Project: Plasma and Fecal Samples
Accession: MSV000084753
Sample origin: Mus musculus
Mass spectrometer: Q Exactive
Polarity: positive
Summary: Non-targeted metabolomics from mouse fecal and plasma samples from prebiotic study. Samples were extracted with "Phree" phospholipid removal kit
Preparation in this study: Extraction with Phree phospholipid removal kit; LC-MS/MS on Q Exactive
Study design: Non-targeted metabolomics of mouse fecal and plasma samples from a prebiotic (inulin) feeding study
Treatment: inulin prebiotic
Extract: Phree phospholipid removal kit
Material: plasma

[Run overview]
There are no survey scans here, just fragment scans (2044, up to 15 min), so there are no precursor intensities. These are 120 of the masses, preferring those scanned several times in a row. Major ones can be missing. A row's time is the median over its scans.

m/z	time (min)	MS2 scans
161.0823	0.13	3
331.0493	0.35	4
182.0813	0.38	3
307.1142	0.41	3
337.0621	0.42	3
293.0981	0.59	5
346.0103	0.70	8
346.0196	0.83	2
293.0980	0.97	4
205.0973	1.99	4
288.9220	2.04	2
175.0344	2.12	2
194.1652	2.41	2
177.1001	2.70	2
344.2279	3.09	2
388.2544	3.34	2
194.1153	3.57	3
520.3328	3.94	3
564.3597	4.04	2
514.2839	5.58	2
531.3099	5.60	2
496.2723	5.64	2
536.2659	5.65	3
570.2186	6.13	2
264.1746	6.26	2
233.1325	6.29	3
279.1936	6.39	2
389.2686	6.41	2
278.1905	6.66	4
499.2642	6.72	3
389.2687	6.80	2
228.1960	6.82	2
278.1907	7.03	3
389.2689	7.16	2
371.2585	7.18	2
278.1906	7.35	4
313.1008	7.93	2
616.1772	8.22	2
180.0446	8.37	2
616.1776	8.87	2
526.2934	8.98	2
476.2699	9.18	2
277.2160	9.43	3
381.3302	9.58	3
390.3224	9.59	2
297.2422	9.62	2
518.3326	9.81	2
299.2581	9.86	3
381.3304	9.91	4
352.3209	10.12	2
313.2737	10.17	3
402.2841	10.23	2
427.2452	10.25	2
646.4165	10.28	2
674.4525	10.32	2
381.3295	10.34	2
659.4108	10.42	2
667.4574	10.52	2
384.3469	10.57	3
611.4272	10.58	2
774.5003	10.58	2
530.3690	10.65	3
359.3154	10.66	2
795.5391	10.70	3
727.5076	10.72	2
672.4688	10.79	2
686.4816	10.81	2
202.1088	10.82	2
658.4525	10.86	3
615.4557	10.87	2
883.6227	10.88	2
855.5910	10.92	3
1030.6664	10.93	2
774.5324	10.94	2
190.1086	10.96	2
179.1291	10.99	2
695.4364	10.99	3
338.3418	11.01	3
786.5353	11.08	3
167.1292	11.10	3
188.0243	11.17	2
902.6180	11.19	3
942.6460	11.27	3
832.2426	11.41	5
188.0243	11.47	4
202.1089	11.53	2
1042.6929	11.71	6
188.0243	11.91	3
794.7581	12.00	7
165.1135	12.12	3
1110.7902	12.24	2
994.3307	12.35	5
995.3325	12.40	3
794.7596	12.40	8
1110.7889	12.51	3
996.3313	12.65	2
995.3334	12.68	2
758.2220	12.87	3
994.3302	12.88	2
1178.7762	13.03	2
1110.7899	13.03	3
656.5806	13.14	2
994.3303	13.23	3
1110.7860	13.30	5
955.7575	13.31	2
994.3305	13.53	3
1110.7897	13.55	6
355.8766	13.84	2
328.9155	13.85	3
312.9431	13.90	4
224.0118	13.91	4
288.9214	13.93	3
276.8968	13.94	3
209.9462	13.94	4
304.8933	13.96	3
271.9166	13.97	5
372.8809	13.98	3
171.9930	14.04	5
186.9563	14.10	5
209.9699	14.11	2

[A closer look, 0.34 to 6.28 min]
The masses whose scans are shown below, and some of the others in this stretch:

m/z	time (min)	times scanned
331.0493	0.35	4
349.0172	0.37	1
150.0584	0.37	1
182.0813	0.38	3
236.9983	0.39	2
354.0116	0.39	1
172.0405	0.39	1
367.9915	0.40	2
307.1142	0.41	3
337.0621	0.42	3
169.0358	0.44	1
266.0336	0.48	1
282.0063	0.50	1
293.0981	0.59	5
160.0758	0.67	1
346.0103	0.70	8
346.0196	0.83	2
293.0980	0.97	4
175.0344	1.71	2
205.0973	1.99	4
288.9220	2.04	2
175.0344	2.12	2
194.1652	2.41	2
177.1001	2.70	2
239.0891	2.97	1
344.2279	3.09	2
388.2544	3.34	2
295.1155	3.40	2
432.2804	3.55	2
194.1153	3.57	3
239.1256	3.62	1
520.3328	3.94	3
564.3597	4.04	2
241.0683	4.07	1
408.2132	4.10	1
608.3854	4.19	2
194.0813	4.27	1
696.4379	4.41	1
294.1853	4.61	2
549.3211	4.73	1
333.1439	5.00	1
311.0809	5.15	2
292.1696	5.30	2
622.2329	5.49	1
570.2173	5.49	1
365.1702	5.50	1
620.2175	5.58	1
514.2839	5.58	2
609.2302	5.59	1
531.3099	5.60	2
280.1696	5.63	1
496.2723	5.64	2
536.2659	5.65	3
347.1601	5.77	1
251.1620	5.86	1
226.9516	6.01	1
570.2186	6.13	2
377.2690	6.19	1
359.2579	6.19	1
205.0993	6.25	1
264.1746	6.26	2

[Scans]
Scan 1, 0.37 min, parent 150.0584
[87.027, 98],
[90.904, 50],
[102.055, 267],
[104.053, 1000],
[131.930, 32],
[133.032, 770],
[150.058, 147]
Methionine, CSCCC(N)C(=O)O; C5H11NO2S, [M+H]+. No standard was run. (p = 0.91). Likely class: Carboxylic acids and derivatives.
Assigned peaks: 87.027: C4H7S+ (loss of CH5NO2) | 102.055: C4H8NO2+ (loss of CH4S) | 104.053: C4H10NS+ (loss of CH2O2) | 133.032: C5H9O2S+ (loss of NH3) | 150.058: C5H12NO2S+ precursor
Structure candidates for C5H11NO2S [M+H]+, most likely first: Methionine, CSCCC(N)C(=O)O, p=0.91 | not listed, p=0.09

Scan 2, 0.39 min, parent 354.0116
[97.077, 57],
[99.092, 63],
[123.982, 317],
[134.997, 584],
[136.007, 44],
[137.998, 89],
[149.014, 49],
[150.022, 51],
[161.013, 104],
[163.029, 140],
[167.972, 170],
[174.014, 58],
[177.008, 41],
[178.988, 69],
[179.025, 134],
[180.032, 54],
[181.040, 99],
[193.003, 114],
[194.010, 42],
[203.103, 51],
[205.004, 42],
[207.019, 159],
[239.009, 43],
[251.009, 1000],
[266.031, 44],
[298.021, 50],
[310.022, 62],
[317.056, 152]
Probably not a sample metabolite as such: iron adduct ion, FeC9H16NO10+. (p = 0.65)

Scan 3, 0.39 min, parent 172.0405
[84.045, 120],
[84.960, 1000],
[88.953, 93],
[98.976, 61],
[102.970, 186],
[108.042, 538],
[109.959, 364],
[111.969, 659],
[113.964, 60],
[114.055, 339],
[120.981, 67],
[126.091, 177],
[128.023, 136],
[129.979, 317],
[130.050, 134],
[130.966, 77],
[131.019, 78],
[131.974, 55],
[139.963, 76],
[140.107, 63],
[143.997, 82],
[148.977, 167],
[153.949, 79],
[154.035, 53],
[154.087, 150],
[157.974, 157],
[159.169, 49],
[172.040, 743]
Elutes with scan 1, and the two masses fit one molecule, C5H11NO2S, as [M+H]+ there and [M+Na]+ here. That would make the ion C5H11NNaO2S+.

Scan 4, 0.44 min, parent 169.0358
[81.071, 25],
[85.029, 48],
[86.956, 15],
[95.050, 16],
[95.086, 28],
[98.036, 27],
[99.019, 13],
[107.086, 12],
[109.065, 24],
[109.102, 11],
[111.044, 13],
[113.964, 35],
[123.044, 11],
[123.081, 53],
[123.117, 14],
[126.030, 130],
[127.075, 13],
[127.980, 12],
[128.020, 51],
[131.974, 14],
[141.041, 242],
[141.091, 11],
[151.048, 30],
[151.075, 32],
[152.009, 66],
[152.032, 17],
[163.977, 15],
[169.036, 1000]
[M+H]+ of C5H4N4O3, probably Uric acid, O=c1[nH]c(=O)c2[nH]c(O)nc2[nH]1. This scan alone may not settle the call. (p = 0.80).
Assigned peaks: 98.036: C3H4N3O+ (loss of C2HNO2) | 99.019: C3H3N2O2+ (loss of C2H2N2O) | 126.030: C4H4N3O2+ (loss of HNCO) | 141.041: C4H5N4O2+ (loss of CO) | 169.036: C5H5N4O3+ precursor
Structure candidates for C5H4N4O3 [M+H]+, most likely first: Uric acid, O=c1[nH]c(=O)c2[nH]c(O)nc2[nH]1, p=0.80 | 2,4-dihydro-1H-pyrazolo[4,3-d]pyrimidine-3,5,7-trione, O=c1[nH]c(=O)c2[nH][nH]c(=O)c2[nH]1, p=0.03 | not listed, p=0.17

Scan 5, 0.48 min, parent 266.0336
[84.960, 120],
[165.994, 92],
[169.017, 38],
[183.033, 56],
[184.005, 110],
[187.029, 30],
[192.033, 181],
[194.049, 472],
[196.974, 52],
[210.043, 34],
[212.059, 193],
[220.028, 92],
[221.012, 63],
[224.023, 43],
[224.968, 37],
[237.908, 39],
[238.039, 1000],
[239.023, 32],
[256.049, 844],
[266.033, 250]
Probably not a sample metabolite as such: calcium adduct ion, CaC10H12NO5+. (p = 0.89)

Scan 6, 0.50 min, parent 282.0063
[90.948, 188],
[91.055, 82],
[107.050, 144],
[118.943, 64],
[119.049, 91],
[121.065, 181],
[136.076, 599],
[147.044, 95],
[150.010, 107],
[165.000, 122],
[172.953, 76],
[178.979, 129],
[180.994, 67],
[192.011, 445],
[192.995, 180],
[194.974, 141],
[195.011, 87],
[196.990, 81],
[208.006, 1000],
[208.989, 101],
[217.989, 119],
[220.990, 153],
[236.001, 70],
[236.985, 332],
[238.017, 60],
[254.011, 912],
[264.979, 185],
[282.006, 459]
Probably not a sample metabolite as such: iron adduct ion, FeC10H12NO5+. (p = 0.90)

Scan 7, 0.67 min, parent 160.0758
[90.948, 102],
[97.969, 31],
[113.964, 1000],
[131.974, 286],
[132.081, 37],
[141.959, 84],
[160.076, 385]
The ion is C10H10NO+. This scan alone may not settle the call. Some main peaks are unassigned, so the spectrum may be mixed.

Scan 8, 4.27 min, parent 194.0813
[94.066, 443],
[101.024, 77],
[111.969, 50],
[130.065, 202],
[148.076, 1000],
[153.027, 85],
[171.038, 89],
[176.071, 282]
[M+H]+ of C10H11NO3; best candidate, uncertain: 4-Anilino-4-oxobutanoic acid, O=C(O)CCC(=O)Nc1ccccc1. (p = 0.55).
Assigned peaks: 94.066: C6H8N+ | 101.024: C4H5O3+ (loss of C6H7N) | 130.065: C9H8N+ (loss of CH2O2 + H2O) | 148.076: C9H10NO+ (loss of CH2O2) | 176.071: C10H10NO2+ (loss of H2O)
Structure candidates for C10H11NO3 [M+H]+, most likely first: 4-Anilino-4-oxobutanoic acid, O=C(O)CCC(=O)Nc1ccccc1, p=0.55 | not listed, p=0.45

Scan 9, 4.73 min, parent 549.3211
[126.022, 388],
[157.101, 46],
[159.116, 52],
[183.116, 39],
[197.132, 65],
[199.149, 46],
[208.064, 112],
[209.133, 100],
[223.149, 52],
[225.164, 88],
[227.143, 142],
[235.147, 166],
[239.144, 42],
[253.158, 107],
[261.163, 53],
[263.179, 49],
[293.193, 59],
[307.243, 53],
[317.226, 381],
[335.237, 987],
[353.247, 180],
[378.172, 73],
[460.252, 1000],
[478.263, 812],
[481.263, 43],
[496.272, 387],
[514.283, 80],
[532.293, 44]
Ion C26H49N2O8S+, likely [M+NH4]+ of C26H45NO8S; structure open. (p = 0.90). Likely class: Steroids and steroid derivatives. Another ion of the same compound would help confirm this.
Assigned peaks: 126.022: C2H8NO3S+ | 157.101: C12H13+ | 159.116: C12H15+ | 197.132: C15H17+ | 199.149: C15H19+ | 208.064: C7H14NO4S+ | 223.149: C17H19+ | 225.164: C17H21+ | 227.143: C16H19O+ | 235.147: C10H23N2O2S+ | 317.226: C16H33N2O2S+ | 353.247: C16H37N2O4S+ | 460.252: C26H38NO4S+ | 478.263: C26H40NO5S+ | 496.272: C26H42NO6S+ (loss of 2 H2O + NH3) | 514.283: C26H44NO7S+ (loss of H2O + NH3) | 532.293: C26H46NO8S+ (loss of NH3)

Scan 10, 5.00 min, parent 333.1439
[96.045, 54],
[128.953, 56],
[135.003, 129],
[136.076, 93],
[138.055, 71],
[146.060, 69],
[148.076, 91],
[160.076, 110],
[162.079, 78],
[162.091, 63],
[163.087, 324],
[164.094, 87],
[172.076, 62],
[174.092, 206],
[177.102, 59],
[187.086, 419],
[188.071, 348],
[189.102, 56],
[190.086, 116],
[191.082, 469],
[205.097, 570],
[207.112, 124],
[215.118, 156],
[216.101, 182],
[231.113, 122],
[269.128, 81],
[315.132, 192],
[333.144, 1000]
Probably not a sample metabolite as such: calcium adduct ion, CaC11H25N4O5+. (p = 0.60)

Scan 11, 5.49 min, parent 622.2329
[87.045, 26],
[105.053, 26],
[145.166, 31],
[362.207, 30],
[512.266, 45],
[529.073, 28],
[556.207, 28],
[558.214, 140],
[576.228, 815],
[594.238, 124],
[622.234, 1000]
Neutral losses: CO to 594.238, CH2O2 to 576.228. No formula scored well. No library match.

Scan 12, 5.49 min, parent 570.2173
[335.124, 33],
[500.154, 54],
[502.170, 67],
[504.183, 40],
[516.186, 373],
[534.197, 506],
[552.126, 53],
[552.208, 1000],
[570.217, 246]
Neutral losses: H2O to 552.208, 2 H2O to 534.197, 3 H2O to 516.186. No formula scored well. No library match.

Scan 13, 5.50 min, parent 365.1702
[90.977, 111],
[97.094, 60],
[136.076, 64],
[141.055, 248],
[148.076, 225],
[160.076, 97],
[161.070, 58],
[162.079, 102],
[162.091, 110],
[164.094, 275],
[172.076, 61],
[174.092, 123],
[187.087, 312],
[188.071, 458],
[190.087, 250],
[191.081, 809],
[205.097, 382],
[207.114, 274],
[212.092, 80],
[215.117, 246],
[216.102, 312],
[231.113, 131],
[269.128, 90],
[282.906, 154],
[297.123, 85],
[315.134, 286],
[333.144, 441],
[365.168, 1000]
Neutral losses: CH4O to 333.144, C8H13NO5 to 162.091. By mass alone: 141.055 C7H9O3+, 136.076 C8H10NO+. Ranked ion formulas (unconfirmed): C18H25N2O6+, score 0.19. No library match.

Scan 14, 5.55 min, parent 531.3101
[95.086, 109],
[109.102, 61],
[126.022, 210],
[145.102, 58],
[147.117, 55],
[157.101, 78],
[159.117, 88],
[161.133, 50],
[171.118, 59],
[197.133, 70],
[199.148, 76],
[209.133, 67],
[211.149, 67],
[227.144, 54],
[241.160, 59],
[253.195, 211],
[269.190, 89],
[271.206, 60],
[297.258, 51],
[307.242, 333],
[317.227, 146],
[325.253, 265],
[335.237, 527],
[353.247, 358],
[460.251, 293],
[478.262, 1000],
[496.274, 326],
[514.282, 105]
[M+NH4]+ of C26H43NO7S; best candidate, uncertain: CC(C=CC(=O)NCCS(=O)(=O)O)C1CCC2C3C(O)C(O)C4CC(O)CCC4(C)C3CCC12C. (p = 0.59).
Assigned peaks: 95.086: C7H11+ | 109.102: C8H13+ | 126.022: C2H8NO3S+ | 145.102: C11H13+ | 147.117: C11H15+ | 157.101: C12H13+ | 159.117: C12H15+ | 161.133: C12H17+ | 171.118: C13H15+ | 197.133: C15H17+ | 199.148: C15H19+ | 209.133: C16H17+ | 211.149: C16H19+ | 227.144: C16H19O+ | 253.195: C19H25+ | 269.190: C19H25O+ | 271.206: C19H27O+ | 297.258: C22H33+ | 325.253: C23H33O+ | 460.251: C26H38NO4S+ | 478.262: C26H40NO5S+ (loss of 2 H2O + NH3) | 496.274: C26H42NO6S+ (loss of H2O + NH3) | 514.282: C26H44NO7S+ (loss of NH3)
Structure candidates for C26H43NO7S [M+NH4]+, most likely first: CC(C=CC(=O)NCCS(=O)(=O)O)C1CCC2C3C(O)C(O)C4CC(O)CCC4(C)C3CCC12C, p=0.59 | not listed, p=0.41

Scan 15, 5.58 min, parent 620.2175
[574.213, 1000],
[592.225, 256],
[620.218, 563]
Tentatively CCOc1ccc(-c2ccc(CCCc3nn(-c4ccc(C(F)(F)F)cc4)c(=O)n3-c3ccccc3F)cc2)cc1CC(=O)O or a related isomer (C34H29F4N3O4, [M+H]+). (p = 0.51).
Assigned peaks: 574.213: C33H28F4N3O2+ (loss of CH2O2) | 620.218: C34H30F4N3O4+ precursor
Structure candidates for C34H29F4N3O4 [M+H]+, most likely first: CCOc1ccc(-c2ccc(CCCc3nn(-c4ccc(C(F)(F)F)cc4)c(=O)n3-c3ccccc3F)cc2)cc1CC(=O)O, p=0.33 | CCOc1ccc(-c2ccc(CCCc3nn(-c4cccc(C(F)(F)F)c4)c(=O)n3-c3ccccc3F)cc2)cc1CC(=O)O, p=0.08 | CCOc1ccc(-c2ccc(CCCc3nn(-c4ccccc4F)c(=O)n3-c3ccc(C(F)(F)F)cc3)cc2)cc1CC(=O)O, p=0.05 | not listed, p=0.54

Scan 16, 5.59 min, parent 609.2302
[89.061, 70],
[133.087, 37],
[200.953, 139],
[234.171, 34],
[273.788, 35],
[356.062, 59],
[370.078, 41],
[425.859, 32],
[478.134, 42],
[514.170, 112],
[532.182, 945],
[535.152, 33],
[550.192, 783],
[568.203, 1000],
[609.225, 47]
Tentative composition C31H38NaO11+. This scan alone may not settle the call. Some main peaks are unassigned, so the spectrum may be mixed.

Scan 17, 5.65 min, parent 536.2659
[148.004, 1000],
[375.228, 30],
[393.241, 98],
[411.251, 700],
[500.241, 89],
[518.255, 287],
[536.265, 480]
Comes out with scan 14, and the two masses fit one molecule, C26H43NO7S, as [M+NH4]+ there and [M+Na]+ here. From this scan alone: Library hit: CC(CCC(=O)NCCS(=O)(=O)O)C1CCC2C3C(O)CC4CC(=O)CCC4(C)C3CC(O)C12C; C26H43NO7S; [M+Na]+. No standard was run, so an isomer is possible.
Assigned peaks: 411.251: C24H36NaO4+ | 536.265: C26H43NNaO7S+ precursor

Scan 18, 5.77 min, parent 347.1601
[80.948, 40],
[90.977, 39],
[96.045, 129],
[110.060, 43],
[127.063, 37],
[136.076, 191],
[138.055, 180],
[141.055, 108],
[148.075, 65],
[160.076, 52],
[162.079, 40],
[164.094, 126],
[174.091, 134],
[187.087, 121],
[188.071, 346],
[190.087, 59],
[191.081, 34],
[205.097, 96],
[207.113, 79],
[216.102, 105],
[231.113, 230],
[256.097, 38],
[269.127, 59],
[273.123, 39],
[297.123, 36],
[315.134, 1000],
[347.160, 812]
Ion C18H23N2O5+, likely [M+H]+ of C18H22N2O5; structure open. (p = 0.77).
Assigned peaks: 96.045: C5H6NO+ | 110.060: C6H8NO+ | 136.076: C8H10NO+ | 138.055: C7H8NO2+ | 141.055: C7H9O3+ | 148.075: C9H10NO+ | 160.076: C10H10NO+ | 164.094: C9H12N2O+• | 174.091: C11H12NO+ | 187.087: C11H11N2O+ | 188.071: C11H10NO2+ | 190.087: C11H12NO2+ | 205.097: C11H13N2O2+ | 207.113: C11H15N2O2+ | 216.102: C13H14NO2+ | 231.113: C13H15N2O2+ | 315.134: C17H19N2O4+ (loss of CH4O) | 347.160: C18H23N2O5+ precursor

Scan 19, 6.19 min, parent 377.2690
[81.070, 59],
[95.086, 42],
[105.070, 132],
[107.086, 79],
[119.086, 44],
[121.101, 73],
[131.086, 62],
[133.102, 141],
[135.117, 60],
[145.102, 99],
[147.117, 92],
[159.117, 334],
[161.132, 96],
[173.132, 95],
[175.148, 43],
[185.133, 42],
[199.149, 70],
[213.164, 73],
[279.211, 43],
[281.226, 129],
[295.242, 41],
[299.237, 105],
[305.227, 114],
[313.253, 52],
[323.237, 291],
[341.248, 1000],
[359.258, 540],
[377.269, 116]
[M+H-H2O]+ of C23H38O5; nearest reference CC(CC(=O)O)C1CCC2C3C(O)CC4CC(O)CCC4(C)C3CC(O)C12C, or a close isomer.
Assigned peaks: 105.070: C8H9+ | 107.086: C8H11+ | 119.086: C9H11+ | 121.101: C9H13+ | 131.086: C10H11+ | 133.102: C10H13+ | 145.102: C11H13+ | 147.117: C11H15+ | 159.117: C12H15+ | 161.132: C12H17+ | 173.132: C13H17+ | 175.148: C13H19+ | 185.133: C14H17+ | 199.149: C15H19+ | 213.164: C16H21+ | 279.211: C21H27+ | 281.226: C21H29+ | 305.227: C23H29+ | 323.237: C23H31O+ (loss of 3 H2O) | 341.248: C23H33O2+ (loss of 2 H2O) | 359.258: C23H35O3+ (loss of H2O) | 377.269: C23H37O4+ precursor

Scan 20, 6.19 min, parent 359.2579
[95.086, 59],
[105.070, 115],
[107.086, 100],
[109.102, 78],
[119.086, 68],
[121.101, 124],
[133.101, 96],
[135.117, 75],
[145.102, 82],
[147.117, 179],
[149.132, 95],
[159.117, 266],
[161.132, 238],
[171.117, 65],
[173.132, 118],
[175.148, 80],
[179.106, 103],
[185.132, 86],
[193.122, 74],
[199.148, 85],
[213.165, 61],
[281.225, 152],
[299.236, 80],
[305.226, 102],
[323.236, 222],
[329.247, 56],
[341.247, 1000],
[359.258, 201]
Elutes with scan 19, and the two masses fit one molecule, C23H38O5, as [M+H-H2O]+ there and [M+H-2H2O]+ here. That would make the ion C23H35O3+.
Assigned peaks: 95.086: C7H11+ | 105.070: C8H9+ | 107.086: C8H11+ | 109.102: C8H13+ | 119.086: C9H11+ | 121.101: C9H13+ | 133.101: C10H13+ | 135.117: C10H15+ | 145.102: C11H13+ | 147.117: C11H15+ | 149.132: C11H17+ | 159.117: C12H15+ | 161.132: C12H17+ | 171.117: C13H15+ | 173.132: C13H17+ | 175.148: C13H19+ | 179.106: C11H15O2+ | 185.132: C14H17+ | 193.122: C12H17O2+ | 199.148: C15H19+ | 213.165: C16H21+ | 305.226: C23H29+ (loss of 3 H2O) | 323.236: C23H31O+ (loss of 2 H2O) | 341.247: C23H33O2+ (loss of H2O) | 359.258: C23H35O3+ precursor

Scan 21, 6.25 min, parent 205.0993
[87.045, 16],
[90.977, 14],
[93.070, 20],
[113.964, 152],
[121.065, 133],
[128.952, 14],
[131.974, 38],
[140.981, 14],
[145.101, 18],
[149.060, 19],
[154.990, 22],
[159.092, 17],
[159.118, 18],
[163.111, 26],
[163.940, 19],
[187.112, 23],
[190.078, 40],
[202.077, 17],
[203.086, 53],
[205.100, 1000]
By mass alone: 159.092 C10H11N2+, 121.065 C8H9O+, 93.070 C7H9+. No formula scored well. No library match.

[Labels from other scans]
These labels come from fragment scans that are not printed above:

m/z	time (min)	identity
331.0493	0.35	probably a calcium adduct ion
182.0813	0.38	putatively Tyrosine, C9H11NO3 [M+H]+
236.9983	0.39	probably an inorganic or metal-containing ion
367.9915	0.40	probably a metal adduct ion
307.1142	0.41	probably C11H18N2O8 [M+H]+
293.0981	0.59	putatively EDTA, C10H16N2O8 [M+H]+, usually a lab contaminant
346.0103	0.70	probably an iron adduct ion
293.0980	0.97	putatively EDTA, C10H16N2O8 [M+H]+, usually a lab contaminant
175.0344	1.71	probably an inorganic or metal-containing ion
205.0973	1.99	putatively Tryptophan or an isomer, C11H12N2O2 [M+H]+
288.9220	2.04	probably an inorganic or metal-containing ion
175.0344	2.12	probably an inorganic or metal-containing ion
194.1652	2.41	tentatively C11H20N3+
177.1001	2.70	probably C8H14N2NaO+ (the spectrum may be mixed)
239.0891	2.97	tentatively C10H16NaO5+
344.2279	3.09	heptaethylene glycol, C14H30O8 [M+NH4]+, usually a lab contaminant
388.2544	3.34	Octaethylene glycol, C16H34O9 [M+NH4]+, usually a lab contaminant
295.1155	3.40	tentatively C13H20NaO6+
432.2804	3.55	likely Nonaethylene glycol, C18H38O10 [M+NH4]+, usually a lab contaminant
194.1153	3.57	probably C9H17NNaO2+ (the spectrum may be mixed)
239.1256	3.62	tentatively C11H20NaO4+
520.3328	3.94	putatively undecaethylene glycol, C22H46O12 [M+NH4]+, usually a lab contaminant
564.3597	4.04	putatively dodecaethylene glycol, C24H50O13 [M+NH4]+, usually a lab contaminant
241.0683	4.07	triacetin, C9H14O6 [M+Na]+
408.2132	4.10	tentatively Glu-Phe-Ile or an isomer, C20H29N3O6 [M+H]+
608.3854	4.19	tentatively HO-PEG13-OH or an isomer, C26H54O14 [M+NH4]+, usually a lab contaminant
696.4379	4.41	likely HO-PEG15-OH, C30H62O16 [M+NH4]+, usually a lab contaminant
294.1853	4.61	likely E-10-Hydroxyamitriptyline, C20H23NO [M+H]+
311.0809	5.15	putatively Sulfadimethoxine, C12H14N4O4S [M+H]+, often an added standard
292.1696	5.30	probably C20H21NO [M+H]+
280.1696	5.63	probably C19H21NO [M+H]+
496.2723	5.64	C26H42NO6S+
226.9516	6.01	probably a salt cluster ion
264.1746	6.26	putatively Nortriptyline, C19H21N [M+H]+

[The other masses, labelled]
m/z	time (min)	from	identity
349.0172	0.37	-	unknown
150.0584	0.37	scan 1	Methionine, C5H11NO2S [M+H]+
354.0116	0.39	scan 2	probably an iron adduct ion
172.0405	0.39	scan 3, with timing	probably [M+Na]+ of the molecule that gives 150.0584 (Methionine)
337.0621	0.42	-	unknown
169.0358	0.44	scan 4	likely Uric acid, C5H4N4O3 [M+H]+
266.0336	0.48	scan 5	probably a calcium adduct ion
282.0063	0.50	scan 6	probably an iron adduct ion
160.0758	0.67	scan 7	probably C10H10NO+ (the spectrum may be mixed)
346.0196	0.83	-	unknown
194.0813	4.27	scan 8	tentatively 4-Anilino-4-oxobutanoic acid, C10H11NO3 [M+H]+
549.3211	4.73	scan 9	probably C26H45NO8S [M+NH4]+
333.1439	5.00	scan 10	probably a calcium adduct ion
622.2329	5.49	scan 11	unknown
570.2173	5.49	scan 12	unknown
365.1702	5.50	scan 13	unknown
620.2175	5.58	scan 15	tentatively CCOc1ccc(-c2ccc(CCCc3nn(-c4ccc(C(F)(F)F)cc4)c(=O)n3-c3ccccc3F)cc2)cc1CC(=O)O or an isomer, C34H29F4N3O4 [M+H]+
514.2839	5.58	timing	probably [M+H]+ of the molecule that gives 536.2659 (C26H43NO7S)
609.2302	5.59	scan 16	tentatively C31H38NaO11+ (the spectrum may be mixed)
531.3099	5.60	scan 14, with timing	tentatively CC(C=CC(=O)NCCS(=O)(=O)O)C1CCC2C3C(O)C(O)C4CC(O)CCC4(C)C3CCC12C, C26H43NO7S [M+NH4]+, though it may just be [M+NH4]+ of the molecule that gives 536.2659 (C26H43NO7S)
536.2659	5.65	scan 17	putatively CC(CCC(=O)NCCS(=O)(=O)O)C1CCC2C3C(O)CC4CC(=O)CCC4(C)C3CC(O)C12C, C26H43NO7S [M+Na]+
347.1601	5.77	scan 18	probably C18H22N2O5 [M+H]+
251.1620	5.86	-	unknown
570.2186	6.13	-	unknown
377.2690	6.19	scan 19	tentatively CC(CC(=O)O)C1CCC2C3C(O)CC4CC(O)CCC4(C)C3CC(O)C12C or an isomer, C23H38O5 [M+H-H2O]+
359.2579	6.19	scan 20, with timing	probably [M+H-2H2O]+ of the molecule that gives 377.2690 (C23H38O5)
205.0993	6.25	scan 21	unknown

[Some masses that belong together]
- At 0.37 min, 2 masses probably come from one molecule, Methionine (C5H11NO2S): 150.0584 [M+H]+ and 172.0405 [M+Na]+.
- At 5.65 min, 2 masses probably come from one molecule, putatively CC(CCC(=O)NCCS(=O)(=O)O)C1CCC2C3C(O)CC4CC(=O)CCC4(C)C3CC(O)C12C (C26H43NO7S): 536.2659 [M+Na]+ and 514.2839 [M+H]+.
- At 6.19 min, 2 masses probably come from one molecule, tentatively CC(CC(=O)O)C1CCC2C3C(O)CC4CC(O)CCC4(C)C3CC(O)C12C or an isomer (C23H38O5): 377.2690 [M+H-H2O]+ and 359.2579 [M+H-2H2O]+.